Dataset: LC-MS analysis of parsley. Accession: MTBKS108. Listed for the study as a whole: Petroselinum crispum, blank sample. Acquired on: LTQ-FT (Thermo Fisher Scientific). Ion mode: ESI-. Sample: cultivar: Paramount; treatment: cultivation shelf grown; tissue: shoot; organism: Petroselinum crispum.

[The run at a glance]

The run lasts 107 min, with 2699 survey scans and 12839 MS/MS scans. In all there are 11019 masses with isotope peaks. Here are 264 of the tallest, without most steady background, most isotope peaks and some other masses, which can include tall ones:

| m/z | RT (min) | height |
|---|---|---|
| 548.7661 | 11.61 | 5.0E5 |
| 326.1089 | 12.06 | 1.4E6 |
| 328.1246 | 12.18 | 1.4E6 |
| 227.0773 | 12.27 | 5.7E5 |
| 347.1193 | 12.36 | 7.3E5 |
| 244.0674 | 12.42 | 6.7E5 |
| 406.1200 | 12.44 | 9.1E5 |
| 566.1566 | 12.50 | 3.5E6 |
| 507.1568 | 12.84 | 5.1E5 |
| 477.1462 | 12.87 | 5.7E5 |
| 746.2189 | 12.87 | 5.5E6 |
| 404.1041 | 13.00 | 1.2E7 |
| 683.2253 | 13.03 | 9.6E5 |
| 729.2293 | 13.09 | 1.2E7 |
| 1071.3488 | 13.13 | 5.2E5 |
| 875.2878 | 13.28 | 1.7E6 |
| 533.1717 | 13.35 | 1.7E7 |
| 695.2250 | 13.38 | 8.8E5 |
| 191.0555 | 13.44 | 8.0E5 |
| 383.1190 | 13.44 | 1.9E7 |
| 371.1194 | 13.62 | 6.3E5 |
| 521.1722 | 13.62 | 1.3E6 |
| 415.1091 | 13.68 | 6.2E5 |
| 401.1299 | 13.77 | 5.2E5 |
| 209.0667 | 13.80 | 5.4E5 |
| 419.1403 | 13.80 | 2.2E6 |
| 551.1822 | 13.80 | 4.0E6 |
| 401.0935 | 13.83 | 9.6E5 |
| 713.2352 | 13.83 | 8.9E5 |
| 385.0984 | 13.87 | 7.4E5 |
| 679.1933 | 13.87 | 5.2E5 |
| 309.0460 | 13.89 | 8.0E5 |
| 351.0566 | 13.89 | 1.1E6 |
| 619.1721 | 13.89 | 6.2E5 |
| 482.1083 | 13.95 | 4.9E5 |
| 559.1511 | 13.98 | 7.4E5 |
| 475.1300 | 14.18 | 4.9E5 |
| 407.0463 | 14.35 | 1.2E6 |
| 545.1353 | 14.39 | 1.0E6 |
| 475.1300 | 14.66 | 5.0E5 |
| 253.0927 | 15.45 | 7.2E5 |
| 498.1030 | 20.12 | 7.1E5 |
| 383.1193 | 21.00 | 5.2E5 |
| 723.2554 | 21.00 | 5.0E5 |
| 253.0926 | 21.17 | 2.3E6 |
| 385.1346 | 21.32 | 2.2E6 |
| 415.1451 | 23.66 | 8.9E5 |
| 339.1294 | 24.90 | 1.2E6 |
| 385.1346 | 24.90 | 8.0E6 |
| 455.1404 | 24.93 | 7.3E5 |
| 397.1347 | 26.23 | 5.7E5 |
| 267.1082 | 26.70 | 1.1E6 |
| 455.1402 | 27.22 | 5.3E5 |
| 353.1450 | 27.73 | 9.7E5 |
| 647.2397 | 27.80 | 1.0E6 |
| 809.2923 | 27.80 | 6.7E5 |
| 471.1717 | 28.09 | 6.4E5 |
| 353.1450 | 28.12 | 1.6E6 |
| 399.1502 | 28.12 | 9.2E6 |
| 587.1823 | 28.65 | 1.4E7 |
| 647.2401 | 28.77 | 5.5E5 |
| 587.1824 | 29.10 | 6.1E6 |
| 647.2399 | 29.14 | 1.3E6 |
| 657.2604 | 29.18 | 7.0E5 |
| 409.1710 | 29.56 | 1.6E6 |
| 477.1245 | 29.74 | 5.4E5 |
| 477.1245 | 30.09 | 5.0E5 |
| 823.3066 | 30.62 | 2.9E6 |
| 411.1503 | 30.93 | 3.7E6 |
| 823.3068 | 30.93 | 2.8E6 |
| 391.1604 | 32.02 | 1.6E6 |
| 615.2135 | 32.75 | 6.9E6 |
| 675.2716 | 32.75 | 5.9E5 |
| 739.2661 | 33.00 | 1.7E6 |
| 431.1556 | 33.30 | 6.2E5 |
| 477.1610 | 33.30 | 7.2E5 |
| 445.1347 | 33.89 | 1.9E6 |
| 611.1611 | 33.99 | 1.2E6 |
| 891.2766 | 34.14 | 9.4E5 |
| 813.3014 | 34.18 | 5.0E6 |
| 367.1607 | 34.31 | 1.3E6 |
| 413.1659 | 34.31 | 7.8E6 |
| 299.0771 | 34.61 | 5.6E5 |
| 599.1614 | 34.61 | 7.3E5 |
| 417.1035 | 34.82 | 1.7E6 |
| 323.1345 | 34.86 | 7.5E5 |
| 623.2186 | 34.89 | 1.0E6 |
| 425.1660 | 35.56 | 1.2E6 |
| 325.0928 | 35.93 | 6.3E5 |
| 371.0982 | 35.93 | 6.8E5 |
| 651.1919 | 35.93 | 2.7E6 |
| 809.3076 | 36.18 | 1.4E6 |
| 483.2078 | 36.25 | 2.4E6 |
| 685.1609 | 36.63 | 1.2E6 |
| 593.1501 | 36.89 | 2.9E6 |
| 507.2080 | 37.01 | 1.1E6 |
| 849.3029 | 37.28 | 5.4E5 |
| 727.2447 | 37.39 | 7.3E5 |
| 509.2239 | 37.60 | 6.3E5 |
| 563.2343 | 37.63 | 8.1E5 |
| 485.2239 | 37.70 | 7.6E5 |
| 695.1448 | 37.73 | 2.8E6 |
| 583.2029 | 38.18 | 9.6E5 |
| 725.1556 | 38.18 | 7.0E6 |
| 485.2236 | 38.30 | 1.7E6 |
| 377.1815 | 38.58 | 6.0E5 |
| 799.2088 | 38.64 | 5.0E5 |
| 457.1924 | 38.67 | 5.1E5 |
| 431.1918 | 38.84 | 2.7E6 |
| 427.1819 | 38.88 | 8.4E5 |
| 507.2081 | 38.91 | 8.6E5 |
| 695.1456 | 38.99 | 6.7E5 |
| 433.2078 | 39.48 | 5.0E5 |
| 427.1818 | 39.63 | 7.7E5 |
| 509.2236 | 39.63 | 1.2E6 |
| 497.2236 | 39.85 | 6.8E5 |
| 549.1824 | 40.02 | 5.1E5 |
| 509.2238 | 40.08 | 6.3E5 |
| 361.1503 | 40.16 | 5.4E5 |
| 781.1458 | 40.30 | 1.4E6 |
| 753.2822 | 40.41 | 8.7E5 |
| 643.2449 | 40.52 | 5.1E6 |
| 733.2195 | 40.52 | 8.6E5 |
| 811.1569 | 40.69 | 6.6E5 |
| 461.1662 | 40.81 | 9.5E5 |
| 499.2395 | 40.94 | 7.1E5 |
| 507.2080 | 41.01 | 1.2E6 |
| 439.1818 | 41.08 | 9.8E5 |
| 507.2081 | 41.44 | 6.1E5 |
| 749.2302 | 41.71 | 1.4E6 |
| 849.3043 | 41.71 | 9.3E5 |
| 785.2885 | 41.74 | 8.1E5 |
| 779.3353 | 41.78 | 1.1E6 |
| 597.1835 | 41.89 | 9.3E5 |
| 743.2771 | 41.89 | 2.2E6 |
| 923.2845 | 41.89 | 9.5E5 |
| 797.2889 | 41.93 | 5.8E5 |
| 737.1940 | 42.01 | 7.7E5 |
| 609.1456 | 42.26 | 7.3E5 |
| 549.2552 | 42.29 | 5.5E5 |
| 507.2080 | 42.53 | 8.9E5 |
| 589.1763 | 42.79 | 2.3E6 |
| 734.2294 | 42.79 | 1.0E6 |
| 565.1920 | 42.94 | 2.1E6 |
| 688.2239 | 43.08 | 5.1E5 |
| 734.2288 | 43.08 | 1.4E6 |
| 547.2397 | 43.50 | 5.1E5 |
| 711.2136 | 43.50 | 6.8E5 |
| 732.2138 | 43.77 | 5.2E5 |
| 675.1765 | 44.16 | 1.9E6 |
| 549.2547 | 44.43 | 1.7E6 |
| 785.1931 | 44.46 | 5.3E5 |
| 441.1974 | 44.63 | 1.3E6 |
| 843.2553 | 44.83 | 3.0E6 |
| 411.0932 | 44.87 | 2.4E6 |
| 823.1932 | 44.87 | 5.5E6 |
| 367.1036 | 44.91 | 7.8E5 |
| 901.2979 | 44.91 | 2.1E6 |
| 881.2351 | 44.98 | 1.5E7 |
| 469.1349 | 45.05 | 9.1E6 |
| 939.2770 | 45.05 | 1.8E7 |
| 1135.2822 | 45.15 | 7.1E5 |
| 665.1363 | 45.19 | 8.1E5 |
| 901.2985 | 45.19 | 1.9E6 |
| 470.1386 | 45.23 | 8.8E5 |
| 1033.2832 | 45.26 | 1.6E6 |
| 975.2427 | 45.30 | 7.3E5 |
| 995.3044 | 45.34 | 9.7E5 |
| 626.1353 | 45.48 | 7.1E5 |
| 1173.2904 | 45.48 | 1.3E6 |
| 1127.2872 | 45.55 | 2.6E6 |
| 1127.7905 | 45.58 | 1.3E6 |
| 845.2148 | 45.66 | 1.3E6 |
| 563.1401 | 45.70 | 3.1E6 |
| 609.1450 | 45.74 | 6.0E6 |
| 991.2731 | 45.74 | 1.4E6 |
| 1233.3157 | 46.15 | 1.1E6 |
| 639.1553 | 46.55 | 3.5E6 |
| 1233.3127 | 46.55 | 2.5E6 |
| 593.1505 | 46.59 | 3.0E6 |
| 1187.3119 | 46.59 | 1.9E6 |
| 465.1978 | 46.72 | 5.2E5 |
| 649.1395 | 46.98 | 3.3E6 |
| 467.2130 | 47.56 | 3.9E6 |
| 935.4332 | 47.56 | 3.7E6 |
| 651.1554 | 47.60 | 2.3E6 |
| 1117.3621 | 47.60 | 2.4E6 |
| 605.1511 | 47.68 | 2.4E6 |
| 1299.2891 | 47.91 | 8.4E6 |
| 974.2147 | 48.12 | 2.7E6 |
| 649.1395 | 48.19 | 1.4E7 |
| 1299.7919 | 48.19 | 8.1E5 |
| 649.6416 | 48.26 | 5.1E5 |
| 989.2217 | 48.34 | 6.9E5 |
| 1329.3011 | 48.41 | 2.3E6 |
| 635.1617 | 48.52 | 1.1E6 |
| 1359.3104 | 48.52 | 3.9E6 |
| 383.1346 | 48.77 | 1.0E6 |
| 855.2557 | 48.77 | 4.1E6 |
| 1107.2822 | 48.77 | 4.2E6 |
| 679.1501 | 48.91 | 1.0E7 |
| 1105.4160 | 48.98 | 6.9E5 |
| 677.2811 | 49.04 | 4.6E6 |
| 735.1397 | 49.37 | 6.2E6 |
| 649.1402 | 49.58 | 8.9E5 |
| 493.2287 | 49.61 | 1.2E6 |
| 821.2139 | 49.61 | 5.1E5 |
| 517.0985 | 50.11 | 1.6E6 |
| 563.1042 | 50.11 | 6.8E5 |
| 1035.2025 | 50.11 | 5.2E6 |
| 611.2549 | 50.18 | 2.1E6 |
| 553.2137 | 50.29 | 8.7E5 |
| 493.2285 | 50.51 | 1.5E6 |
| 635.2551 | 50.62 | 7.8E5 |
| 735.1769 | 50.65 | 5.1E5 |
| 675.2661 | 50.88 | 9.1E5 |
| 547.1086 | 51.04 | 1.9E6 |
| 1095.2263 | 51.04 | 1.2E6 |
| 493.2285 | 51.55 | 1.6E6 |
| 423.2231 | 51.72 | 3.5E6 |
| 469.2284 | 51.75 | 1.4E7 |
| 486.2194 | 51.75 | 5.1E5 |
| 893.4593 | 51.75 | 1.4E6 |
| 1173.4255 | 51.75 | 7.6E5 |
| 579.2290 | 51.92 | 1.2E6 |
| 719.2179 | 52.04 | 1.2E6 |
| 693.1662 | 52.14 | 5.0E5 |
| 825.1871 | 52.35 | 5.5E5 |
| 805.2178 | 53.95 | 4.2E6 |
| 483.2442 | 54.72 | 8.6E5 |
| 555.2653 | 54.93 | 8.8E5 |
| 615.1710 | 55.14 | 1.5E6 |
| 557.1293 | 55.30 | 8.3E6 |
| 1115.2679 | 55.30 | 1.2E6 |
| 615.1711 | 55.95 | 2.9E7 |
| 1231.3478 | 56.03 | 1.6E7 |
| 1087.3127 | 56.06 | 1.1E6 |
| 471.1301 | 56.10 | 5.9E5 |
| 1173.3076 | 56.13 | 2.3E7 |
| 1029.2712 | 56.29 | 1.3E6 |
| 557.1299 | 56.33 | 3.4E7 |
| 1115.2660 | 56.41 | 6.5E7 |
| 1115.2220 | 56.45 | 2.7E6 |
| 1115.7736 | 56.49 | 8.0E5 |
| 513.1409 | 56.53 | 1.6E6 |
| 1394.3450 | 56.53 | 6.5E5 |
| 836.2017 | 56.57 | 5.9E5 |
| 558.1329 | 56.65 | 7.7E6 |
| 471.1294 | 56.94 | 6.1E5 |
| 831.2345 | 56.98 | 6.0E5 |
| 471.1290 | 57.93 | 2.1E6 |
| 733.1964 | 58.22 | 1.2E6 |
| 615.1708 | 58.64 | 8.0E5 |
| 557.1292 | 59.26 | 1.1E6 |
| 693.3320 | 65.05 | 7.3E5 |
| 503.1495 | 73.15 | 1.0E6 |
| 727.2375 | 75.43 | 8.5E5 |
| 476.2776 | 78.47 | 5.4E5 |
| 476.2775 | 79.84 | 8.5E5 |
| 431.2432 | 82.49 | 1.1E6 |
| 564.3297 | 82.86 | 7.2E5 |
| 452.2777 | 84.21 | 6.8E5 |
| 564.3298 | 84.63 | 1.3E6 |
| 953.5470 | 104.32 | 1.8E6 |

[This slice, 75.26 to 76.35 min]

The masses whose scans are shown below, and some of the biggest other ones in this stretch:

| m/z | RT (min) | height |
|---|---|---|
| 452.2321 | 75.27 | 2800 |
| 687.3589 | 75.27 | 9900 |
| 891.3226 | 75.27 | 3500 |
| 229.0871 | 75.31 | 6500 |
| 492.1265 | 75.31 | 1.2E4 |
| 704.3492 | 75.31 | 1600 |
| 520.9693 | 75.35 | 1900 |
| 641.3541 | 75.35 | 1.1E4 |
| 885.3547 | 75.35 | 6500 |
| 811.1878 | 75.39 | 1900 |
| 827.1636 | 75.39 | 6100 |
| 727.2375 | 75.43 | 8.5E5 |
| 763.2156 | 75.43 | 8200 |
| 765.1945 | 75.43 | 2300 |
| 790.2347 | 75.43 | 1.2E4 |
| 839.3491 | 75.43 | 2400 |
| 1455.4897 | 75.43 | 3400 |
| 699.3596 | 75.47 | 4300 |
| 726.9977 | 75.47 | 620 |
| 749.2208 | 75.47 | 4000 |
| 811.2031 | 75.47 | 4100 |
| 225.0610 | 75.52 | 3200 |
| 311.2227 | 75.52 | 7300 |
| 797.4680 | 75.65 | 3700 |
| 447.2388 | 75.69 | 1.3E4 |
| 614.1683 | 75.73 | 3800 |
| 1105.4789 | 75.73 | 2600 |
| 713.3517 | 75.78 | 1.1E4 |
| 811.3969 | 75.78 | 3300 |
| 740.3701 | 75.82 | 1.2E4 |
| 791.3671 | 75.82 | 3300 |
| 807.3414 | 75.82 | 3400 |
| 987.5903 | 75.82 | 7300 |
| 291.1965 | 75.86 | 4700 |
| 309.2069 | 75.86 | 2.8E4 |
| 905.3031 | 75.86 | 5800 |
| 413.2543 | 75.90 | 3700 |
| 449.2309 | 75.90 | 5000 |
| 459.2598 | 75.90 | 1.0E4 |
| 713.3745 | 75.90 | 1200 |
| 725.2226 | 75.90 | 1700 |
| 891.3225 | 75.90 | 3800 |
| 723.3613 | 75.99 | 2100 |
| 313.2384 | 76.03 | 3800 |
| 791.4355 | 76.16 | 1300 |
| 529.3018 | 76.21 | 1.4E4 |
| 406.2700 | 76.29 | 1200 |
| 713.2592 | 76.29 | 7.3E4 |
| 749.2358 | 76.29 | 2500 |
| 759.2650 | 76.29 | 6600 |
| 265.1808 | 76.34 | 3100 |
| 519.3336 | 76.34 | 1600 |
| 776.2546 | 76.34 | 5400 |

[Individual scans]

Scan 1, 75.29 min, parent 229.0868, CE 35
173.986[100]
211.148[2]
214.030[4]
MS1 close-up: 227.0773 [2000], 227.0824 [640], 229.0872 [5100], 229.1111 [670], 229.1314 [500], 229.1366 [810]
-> Ion formula probably C14H13O3-. This scan alone may not settle the call. Some main peaks are unassigned, so the spectrum may be mixed.

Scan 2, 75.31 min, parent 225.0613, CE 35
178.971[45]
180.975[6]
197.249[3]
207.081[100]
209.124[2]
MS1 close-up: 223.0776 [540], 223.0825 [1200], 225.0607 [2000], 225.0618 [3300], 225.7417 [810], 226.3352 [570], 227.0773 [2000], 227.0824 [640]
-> Ion formula probably C7H13O8-. Some main peaks are unassigned, so the spectrum may be mixed.

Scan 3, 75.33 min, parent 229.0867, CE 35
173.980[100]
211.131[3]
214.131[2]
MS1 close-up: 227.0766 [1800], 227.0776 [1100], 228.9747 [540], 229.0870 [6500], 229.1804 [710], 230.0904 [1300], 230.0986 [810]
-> Ion formula probably C14H13O3-. This scan alone may not settle the call. Some main peaks are unassigned, so the spectrum may be mixed.

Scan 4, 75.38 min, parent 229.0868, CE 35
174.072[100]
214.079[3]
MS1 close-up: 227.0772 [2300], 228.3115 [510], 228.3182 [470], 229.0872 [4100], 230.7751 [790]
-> Ion formula probably C14H13O3-. Some main peaks are unassigned, so the spectrum may be mixed.

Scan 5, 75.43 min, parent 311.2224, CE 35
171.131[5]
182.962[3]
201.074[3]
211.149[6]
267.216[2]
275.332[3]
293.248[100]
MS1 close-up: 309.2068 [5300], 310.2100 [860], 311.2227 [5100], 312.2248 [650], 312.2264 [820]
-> Ion formula probably C18H31O4-. Some main peaks are unassigned, so the spectrum may be mixed.

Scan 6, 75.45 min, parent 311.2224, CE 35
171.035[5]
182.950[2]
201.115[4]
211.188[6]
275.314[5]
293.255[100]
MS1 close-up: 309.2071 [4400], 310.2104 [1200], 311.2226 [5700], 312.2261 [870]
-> Ion formula probably C18H31O4-. Some main peaks are unassigned, so the spectrum may be mixed.

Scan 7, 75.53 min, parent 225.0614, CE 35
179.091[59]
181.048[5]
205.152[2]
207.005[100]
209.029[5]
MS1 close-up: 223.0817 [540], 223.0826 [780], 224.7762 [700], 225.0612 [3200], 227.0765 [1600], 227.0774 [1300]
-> Ion formula probably C7H13O8-. Some main peaks are unassigned, so the spectrum may be mixed.

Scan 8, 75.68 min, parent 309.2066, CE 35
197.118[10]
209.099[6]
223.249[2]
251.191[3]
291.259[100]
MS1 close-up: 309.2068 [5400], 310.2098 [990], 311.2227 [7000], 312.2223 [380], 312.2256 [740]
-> The ion is C18H29O4-. This scan alone may not settle the call. Some main peaks are unassigned, so the spectrum may be mixed.

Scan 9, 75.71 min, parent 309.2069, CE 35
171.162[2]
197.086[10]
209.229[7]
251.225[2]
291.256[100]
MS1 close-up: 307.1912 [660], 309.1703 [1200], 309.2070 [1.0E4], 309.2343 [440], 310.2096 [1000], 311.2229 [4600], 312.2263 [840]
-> The ion is C18H29O4-. This scan alone may not settle the call. Some main peaks are unassigned, so the spectrum may be mixed.

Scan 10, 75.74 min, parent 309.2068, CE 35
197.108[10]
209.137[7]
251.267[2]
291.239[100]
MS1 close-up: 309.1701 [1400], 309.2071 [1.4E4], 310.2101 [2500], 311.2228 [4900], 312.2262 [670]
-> The ion is C18H29O4-. This scan alone may not settle the call. Some main peaks are unassigned, so the spectrum may be mixed.

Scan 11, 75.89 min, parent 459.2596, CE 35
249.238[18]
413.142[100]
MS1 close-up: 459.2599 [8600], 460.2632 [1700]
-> Ion formula probably C23H39O9-. Some main peaks are unassigned, so the spectrum may be mixed.

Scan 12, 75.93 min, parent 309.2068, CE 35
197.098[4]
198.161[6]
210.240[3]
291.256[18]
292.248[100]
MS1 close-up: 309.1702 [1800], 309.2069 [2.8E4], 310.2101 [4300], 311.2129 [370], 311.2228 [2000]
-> The ion is C18H29O4-. This scan alone may not settle the call. Some main peaks are unassigned, so the spectrum may be mixed.

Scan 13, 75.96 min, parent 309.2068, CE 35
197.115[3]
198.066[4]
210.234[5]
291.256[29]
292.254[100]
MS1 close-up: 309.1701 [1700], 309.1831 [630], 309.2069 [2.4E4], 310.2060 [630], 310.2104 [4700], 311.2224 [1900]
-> The ion is C18H29O4-. This scan alone may not settle the call. Some main peaks are unassigned, so the spectrum may be mixed.

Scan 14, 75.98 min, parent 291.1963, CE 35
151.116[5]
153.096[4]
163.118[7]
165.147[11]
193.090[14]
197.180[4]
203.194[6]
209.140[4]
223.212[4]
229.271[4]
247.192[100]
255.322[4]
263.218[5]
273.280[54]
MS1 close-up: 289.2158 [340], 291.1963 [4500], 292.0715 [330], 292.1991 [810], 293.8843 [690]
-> The ion is C18H27O3-. Another ion of the same compound would help confirm this. Some main peaks are unassigned, so the spectrum may be mixed.

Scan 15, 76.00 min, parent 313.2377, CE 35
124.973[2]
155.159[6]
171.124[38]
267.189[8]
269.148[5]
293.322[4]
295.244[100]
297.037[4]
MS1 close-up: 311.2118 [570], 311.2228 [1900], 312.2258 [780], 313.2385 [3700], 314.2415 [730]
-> Ion formula probably C18H33O4-. Some main peaks are unassigned, so the spectrum may be mixed.

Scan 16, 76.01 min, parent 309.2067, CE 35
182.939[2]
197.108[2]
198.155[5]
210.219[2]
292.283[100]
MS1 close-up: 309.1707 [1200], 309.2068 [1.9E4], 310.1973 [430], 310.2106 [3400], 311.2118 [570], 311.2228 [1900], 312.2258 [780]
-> The ion is C18H29O4-. This scan alone may not settle the call. Some main peaks are unassigned, so the spectrum may be mixed.

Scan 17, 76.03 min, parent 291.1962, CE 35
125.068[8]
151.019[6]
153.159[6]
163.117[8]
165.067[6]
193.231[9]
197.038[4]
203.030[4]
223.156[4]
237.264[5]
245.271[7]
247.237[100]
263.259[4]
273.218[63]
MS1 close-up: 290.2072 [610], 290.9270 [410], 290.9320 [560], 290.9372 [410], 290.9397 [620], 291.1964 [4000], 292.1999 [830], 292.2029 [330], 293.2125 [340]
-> Ion formula probably C18H27O3-. Another ion of the same compound would help confirm this. Some main peaks are unassigned, so the spectrum may be mixed.

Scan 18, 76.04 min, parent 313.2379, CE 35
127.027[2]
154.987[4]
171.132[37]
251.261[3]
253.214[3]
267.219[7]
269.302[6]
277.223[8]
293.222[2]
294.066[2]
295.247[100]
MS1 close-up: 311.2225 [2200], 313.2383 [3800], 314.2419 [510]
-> Ion formula probably C18H33O4-. This scan alone may not settle the call. Some main peaks are unassigned, so the spectrum may be mixed.

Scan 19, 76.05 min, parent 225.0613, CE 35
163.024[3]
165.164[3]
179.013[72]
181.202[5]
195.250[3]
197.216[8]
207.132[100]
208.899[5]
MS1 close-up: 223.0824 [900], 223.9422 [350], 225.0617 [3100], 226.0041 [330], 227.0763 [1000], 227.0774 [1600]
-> The ion is C7H13O8-. This scan alone may not settle the call. Some main peaks are unassigned, so the spectrum may be mixed.

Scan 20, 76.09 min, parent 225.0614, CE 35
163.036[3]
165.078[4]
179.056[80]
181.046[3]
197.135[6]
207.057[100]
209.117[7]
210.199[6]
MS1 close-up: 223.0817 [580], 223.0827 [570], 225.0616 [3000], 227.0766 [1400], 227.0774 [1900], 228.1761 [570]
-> The ion is C7H13O8-. Some main peaks are unassigned, so the spectrum may be mixed.

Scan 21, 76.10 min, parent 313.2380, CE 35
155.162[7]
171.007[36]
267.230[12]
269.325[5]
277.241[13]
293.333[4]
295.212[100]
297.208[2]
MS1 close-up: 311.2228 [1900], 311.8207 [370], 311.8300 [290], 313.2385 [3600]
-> Ion formula probably C18H33O4-. Some main peaks are unassigned, so the spectrum may be mixed.

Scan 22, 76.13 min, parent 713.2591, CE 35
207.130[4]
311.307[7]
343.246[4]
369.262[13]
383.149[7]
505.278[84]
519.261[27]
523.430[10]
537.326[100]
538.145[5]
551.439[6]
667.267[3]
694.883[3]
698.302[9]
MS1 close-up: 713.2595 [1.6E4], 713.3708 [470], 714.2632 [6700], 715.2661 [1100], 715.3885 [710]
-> The ion is C40H41O12-. This scan alone may not settle the call.

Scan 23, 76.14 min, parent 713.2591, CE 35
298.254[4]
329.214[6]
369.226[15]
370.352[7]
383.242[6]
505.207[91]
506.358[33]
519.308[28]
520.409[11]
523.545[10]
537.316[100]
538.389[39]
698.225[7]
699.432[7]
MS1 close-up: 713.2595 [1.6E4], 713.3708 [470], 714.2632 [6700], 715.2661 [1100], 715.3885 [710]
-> The ion is C40H41O12-. This scan alone may not settle the call. Some main peaks are unassigned, so the spectrum may be mixed.

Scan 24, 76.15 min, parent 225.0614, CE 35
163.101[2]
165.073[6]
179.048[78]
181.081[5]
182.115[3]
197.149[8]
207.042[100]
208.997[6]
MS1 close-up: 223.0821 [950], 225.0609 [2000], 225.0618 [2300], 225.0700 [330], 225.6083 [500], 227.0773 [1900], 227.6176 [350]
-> Ion formula probably C7H13O8-. Some main peaks are unassigned, so the spectrum may be mixed. The spectrum may be mixed.

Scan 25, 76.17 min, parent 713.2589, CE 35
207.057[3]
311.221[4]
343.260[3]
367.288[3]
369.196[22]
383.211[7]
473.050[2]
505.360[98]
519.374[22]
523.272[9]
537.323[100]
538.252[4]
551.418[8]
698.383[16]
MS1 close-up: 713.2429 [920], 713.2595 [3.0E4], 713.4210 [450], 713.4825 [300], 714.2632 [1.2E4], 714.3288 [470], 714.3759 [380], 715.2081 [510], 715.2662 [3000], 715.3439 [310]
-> The ion is C40H41O12-. This scan alone may not settle the call. Some main peaks are unassigned, so the spectrum may be mixed.

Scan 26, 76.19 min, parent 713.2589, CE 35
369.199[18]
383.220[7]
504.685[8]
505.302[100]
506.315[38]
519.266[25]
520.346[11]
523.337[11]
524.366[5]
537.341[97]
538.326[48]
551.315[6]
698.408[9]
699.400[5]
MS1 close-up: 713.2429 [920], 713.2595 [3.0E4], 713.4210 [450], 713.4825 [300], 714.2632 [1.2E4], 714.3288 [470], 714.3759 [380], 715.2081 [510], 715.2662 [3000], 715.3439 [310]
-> The ion is C40H41O12-. This scan alone may not settle the call. Some main peaks are unassigned, so the spectrum may be mixed.

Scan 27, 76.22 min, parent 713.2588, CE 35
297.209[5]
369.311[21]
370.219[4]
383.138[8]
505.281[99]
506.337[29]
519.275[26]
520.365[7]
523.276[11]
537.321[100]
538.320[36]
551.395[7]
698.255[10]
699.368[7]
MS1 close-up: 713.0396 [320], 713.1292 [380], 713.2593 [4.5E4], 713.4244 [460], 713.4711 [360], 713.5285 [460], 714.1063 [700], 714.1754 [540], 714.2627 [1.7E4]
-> The ion is C40H41O12-. This scan alone may not settle the call. Some main peaks are unassigned, so the spectrum may be mixed.

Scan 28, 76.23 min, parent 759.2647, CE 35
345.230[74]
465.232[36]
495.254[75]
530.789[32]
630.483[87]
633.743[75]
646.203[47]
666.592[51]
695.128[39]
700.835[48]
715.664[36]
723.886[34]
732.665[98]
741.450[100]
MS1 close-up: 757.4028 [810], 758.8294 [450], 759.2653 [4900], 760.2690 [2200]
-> Appears at about the same time as scan 22, and together they fit one molecule, C40H42O12, as [M-H]- there and [M+HCOO]- here. That would make the ion C41H43O14-.

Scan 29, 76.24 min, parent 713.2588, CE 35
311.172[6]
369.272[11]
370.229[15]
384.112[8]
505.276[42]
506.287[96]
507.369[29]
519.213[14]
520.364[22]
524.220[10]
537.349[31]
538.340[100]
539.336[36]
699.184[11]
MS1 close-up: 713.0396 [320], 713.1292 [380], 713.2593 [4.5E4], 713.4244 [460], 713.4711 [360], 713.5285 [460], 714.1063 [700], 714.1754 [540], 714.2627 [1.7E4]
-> The ion is C40H41O12-. This scan alone may not settle the call. Some main peaks are unassigned, so the spectrum may be mixed.

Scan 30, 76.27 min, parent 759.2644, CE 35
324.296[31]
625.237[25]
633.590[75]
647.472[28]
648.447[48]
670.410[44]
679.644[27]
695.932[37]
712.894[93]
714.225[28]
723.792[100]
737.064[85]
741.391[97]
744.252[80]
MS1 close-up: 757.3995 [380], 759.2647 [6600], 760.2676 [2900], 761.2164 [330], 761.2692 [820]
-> Appears at about the same time as scan 22, and the two masses fit one molecule, C40H42O12, as [M-H]- there and [M+HCOO]- here. That would make the ion C41H43O14-.

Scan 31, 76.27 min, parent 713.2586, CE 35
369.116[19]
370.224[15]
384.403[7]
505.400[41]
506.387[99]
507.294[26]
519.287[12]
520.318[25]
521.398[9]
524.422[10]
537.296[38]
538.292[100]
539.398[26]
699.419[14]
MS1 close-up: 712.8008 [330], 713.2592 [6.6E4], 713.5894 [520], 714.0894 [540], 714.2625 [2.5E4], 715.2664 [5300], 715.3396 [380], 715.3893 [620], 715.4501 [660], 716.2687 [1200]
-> The ion is C40H41O12-. This scan alone may not settle the call.

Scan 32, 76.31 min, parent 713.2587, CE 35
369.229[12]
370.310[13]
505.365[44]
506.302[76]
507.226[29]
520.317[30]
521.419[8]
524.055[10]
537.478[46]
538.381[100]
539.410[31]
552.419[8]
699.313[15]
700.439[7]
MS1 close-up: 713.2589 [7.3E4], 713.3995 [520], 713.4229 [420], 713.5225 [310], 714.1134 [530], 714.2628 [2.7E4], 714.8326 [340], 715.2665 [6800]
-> The ion is C40H41O12-. This scan alone may not settle the call. Some main peaks are unassigned, so the spectrum may be mixed.

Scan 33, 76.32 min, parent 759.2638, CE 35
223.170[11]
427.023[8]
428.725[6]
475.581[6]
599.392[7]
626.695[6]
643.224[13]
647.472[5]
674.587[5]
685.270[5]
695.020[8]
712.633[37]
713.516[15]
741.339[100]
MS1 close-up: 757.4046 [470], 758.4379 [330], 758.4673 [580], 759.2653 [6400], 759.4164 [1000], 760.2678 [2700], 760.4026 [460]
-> Elutes with scan 22, and together they fit one molecule, C40H42O12, as [M-H]- there and [M+HCOO]- here. So this ion is probably C41H43O14-.

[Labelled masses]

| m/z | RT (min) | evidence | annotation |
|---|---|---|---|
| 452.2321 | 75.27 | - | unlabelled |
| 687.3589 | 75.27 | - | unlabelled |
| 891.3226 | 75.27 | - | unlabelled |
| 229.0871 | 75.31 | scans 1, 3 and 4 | tentatively C14H13O3- (the spectrum may be mixed) |
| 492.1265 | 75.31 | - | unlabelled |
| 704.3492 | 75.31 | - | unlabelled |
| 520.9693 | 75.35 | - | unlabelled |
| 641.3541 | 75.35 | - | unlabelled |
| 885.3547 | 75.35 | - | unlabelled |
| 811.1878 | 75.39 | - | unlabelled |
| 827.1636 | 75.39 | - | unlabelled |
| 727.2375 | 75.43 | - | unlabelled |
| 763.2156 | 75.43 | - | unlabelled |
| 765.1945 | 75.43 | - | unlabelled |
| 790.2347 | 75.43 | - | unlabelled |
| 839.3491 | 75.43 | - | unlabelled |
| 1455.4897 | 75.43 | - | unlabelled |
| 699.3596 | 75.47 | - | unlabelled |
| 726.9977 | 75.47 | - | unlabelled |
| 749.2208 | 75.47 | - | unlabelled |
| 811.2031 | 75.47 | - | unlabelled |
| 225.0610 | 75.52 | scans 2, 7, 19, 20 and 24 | tentatively C7H13O8- (the spectrum may be mixed) |
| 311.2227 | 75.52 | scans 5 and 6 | tentatively C18H31O4- (the spectrum may be mixed) |
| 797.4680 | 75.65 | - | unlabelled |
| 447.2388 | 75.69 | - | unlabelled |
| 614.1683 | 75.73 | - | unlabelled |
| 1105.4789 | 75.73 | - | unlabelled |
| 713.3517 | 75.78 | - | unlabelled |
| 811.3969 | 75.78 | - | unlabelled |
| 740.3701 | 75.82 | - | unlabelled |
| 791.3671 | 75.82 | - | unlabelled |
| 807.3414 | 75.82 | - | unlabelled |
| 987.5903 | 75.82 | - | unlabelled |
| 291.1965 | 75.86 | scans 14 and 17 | probably C18H27O3- (the spectrum may be mixed) |
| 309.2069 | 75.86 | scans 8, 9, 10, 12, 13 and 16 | probably C18H29O4- (the spectrum may be mixed) |
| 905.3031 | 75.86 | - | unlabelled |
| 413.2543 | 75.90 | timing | probably [M-H]- of the molecule that gives 459.2598 (tentatively C22H38O7) |
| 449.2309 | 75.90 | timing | probably [M+Cl]- of the molecule that gives 459.2598 (tentatively C22H38O7) |
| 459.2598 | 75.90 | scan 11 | tentatively C23H39O9- (the spectrum may be mixed), which with 413.2543 and 449.2309 fits [M+HCOO]- of C22H38O7 |
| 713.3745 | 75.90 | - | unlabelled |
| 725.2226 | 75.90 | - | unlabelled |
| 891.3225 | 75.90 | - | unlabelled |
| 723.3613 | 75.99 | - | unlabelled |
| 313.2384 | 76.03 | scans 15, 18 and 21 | tentatively C18H33O4- (the spectrum may be mixed) |
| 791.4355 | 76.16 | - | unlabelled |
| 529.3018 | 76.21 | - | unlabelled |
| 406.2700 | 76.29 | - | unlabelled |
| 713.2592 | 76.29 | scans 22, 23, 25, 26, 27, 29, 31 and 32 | probably C40H41O12-, which with 759.2650, 749.2358 and 776.2546 fits [M-H]- of C40H42O12 |
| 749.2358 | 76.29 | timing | probably [M+Cl]- of the molecule that gives 713.2592 (C40H42O12) |
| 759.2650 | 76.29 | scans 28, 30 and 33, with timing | probably [M+HCOO]- of the molecule that gives 713.2592 (C40H42O12) |
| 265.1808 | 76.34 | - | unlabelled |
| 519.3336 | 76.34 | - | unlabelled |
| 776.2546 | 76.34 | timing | probably [M+NO3]- of the molecule that gives 713.2592 (C40H42O12) |

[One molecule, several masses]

- At 75.90 min, 3 masses probably come from one molecule, C22H38O7: 459.2598 [M+HCOO]-, 413.2543 [M-H]- and 449.2309 [M+Cl]-.
- At 76.29 min, 4 masses probably come from one molecule, C40H42O12: 713.2592 [M-H]-, 759.2650 [M+HCOO]-, 749.2358 [M+Cl]- and 776.2546 [M+NO3]-.